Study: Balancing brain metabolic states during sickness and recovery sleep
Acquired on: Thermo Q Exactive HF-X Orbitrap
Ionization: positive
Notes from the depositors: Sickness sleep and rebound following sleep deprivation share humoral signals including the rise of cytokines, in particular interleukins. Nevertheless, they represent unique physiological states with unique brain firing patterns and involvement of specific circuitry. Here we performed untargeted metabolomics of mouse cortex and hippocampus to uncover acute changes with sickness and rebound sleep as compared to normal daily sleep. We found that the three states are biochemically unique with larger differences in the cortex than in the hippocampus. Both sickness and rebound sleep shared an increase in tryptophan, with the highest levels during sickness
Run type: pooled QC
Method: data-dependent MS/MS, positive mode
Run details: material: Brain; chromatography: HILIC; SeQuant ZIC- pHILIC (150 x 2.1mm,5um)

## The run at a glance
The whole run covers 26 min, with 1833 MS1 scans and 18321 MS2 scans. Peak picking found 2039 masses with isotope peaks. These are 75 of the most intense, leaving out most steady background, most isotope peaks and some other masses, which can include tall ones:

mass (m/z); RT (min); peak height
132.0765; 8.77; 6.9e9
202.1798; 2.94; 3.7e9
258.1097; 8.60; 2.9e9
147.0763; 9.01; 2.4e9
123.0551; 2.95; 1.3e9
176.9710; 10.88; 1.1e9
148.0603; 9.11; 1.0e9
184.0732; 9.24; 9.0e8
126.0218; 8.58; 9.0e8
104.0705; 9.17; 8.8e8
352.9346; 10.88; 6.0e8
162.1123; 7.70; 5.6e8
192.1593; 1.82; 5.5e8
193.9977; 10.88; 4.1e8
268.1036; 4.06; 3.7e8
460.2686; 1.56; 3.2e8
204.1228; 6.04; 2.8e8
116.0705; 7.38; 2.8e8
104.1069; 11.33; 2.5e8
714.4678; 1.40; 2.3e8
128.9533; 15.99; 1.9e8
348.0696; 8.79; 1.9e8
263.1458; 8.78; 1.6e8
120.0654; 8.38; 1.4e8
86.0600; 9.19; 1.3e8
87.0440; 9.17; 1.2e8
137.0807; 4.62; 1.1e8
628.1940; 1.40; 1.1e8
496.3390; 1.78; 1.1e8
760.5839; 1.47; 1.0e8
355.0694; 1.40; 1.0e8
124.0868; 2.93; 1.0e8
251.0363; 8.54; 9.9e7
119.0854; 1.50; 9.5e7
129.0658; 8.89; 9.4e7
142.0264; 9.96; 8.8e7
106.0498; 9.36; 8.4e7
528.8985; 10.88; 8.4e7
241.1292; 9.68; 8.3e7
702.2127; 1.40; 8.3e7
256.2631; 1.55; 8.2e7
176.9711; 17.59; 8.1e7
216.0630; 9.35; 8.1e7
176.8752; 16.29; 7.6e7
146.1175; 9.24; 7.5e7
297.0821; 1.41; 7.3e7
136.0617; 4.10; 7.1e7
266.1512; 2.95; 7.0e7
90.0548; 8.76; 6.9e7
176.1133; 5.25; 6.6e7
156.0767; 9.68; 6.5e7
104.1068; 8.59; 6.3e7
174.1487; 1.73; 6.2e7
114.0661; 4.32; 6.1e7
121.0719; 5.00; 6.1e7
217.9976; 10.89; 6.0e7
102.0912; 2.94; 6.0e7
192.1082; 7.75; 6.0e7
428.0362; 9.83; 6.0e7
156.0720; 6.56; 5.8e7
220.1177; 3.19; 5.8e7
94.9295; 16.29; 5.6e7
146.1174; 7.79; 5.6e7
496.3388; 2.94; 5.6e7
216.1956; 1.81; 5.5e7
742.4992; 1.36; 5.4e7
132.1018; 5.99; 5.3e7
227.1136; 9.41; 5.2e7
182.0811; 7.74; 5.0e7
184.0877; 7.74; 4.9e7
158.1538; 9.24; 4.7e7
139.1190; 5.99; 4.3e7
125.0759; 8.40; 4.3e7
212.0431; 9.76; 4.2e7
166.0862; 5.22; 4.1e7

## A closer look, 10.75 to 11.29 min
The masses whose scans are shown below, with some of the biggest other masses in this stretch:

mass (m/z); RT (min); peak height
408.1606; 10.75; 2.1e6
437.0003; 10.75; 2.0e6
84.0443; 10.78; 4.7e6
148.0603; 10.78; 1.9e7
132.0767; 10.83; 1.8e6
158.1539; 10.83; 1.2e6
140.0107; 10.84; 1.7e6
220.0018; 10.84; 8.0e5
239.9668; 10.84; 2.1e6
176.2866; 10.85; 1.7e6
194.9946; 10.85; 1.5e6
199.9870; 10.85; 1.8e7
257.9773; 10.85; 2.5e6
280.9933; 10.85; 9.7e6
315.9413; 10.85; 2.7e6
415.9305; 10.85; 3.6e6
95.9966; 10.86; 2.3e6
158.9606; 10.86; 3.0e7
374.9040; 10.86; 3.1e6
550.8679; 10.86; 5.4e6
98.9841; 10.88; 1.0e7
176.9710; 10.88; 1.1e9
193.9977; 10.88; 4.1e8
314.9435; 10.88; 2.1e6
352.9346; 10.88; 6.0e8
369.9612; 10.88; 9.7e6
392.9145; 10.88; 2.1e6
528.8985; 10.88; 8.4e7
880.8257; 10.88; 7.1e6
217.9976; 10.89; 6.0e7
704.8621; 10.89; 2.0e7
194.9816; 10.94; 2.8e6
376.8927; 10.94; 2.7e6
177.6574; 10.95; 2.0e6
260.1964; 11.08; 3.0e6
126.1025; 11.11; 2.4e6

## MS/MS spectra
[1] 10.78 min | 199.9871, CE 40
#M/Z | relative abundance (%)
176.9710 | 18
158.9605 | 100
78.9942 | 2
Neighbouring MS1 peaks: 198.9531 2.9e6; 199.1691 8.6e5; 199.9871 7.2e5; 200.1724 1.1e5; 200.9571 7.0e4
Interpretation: Tentative composition C3H8NO5P2+. Confidence 0.74.

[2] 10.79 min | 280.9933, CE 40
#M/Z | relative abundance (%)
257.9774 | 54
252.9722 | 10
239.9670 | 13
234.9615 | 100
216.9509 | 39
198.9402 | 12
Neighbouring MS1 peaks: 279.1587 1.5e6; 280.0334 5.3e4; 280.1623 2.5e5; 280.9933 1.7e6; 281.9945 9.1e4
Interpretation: Likely inorganic or metal-containing ion. Confidence 0.80.

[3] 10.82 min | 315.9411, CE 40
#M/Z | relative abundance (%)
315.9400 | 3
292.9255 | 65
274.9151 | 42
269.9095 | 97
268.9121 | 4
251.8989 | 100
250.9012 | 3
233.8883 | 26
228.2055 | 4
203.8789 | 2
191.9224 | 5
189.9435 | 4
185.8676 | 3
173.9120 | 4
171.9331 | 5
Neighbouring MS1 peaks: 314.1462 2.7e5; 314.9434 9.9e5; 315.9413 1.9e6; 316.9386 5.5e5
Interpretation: Likely inorganic or metal-containing ion. Confidence 0.80.

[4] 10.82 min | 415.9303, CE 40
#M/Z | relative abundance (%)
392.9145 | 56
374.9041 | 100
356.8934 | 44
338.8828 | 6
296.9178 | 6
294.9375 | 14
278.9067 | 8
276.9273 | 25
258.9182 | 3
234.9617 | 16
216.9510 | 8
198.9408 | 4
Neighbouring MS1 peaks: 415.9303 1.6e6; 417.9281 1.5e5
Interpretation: Likely inorganic or metal-containing ion. Confidence 0.80.

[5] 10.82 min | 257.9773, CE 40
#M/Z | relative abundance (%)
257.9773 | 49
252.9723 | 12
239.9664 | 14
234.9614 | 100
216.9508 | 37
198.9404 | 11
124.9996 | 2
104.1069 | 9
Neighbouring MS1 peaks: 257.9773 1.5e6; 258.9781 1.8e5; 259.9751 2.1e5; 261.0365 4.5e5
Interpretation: Likely inorganic or metal-containing ion. Confidence 0.80.

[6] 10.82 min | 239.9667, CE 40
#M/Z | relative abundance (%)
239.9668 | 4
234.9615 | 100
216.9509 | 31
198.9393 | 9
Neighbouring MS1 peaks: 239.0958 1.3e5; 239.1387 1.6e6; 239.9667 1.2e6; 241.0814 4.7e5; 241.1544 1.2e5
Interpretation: Likely inorganic or metal-containing ion. Confidence 0.80.

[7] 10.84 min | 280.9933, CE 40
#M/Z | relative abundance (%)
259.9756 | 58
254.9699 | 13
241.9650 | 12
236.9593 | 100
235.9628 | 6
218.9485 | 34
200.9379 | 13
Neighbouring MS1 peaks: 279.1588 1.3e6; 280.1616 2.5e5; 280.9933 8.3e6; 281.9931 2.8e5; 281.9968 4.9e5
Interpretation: Likely inorganic or metal-containing ion. Confidence 0.80.

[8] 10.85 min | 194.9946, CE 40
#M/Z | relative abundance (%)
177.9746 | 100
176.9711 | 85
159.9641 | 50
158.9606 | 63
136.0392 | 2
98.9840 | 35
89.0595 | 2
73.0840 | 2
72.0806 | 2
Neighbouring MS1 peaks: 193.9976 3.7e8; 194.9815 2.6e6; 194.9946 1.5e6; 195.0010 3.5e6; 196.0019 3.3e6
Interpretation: Likely inorganic or metal-containing ion. Confidence 0.80. The spectrum may be mixed.

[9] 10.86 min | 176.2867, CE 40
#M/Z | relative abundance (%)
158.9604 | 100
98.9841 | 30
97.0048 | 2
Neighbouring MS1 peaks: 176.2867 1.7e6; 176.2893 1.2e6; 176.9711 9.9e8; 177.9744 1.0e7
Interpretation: Likely inorganic or metal-containing ion. Confidence 0.80. The spectrum may be mixed.

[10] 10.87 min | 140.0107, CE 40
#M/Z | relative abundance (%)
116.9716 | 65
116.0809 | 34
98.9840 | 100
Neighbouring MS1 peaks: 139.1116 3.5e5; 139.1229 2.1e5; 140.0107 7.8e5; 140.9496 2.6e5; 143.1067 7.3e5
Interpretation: Ion formula C2H7NO4P+; adduct and structure open. Confidence 0.95.

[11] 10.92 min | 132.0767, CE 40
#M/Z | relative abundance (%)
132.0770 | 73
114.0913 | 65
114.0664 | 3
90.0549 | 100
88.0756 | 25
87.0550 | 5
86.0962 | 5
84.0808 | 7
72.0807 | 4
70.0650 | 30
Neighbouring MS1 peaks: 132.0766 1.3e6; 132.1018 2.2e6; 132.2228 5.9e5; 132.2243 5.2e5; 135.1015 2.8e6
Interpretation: [M+H]+ of C4H9N3O2, probably Creatine, CN(CC(=O)O)C(=N)N. The spectrum may be mixed.

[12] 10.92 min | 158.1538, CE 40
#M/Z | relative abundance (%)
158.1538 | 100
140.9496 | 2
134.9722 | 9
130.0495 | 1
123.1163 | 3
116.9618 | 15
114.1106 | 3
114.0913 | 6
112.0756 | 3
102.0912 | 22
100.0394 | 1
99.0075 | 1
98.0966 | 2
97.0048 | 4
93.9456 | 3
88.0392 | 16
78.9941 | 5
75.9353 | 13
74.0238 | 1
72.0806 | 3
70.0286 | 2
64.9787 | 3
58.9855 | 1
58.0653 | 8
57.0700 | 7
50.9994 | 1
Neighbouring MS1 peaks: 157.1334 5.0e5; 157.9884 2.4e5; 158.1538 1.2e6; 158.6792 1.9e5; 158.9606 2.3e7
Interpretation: Losses from the precursor: H2O + NH3 to 123.1163, C4H8 to 102.0912. Tentative composition C9H20NO+.

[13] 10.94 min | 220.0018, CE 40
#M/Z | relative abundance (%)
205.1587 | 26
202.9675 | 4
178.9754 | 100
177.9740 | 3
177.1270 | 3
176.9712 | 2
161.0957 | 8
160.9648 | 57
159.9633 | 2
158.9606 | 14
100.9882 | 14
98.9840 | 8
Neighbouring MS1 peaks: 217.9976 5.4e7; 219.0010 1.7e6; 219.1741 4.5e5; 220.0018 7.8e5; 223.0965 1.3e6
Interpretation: Likely inorganic or metal-containing ion. Confidence 0.65.

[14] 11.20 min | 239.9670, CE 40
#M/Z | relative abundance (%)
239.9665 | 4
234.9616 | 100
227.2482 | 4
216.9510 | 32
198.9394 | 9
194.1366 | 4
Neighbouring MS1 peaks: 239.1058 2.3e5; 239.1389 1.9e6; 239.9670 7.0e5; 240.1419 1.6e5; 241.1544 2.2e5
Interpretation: Likely inorganic or metal-containing ion. Confidence 0.80.

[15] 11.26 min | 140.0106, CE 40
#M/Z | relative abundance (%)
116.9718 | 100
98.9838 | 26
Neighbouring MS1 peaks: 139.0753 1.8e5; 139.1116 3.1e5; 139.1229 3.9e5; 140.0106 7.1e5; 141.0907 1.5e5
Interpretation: Tentative composition C2H7NO4P+. A better scan would help confirm this.

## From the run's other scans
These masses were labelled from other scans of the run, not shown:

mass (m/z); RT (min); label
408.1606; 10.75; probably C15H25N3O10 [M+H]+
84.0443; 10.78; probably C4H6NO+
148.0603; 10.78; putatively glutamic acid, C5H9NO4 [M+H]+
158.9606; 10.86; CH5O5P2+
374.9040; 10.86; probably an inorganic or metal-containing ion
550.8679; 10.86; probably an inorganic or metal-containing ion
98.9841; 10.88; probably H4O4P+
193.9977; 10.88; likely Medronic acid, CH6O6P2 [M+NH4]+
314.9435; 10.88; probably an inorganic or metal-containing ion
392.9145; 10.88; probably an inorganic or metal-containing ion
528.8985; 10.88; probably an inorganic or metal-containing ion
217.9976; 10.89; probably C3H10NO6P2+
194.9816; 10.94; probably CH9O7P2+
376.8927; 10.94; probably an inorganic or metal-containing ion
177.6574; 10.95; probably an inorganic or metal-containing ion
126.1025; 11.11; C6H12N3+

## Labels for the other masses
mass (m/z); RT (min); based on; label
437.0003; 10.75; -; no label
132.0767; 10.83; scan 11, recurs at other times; likely Creatine, C4H9N3O2 [M+H]+ (the spectrum may be mixed) (perhaps background, or a peak's tail)
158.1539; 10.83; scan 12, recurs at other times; tentatively C9H20NO+ (perhaps background, or a peak's tail)
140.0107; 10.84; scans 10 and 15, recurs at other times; C2H7NO4P+ (perhaps background, or a peak's tail)
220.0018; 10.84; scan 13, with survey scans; probably an isotope peak of 217.9976
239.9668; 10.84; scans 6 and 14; probably an inorganic or metal-containing ion
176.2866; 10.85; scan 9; probably an inorganic or metal-containing ion
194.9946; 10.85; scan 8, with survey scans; probably an isotope peak of 193.9977
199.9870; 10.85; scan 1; tentatively C3H8NO5P2+
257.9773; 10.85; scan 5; probably an inorganic or metal-containing ion
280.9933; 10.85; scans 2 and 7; probably an inorganic or metal-containing ion
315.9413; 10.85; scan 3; probably an inorganic or metal-containing ion
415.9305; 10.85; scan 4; probably an inorganic or metal-containing ion
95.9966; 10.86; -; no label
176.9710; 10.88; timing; probably [M+H]+ of the molecule that gives 193.9977 (likely Medronic acid)
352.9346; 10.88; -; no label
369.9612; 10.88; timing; probably [2M+NH4]+ of the molecule that gives 193.9977 (likely Medronic acid)
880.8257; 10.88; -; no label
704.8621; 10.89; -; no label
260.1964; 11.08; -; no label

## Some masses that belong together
- At 10.88 min, 3 masses probably come from one molecule, likely Medronic acid (CH6O6P2): 193.9977 [M+NH4]+, 176.9710 [M+H]+ and 369.9612 [2M+NH4]+.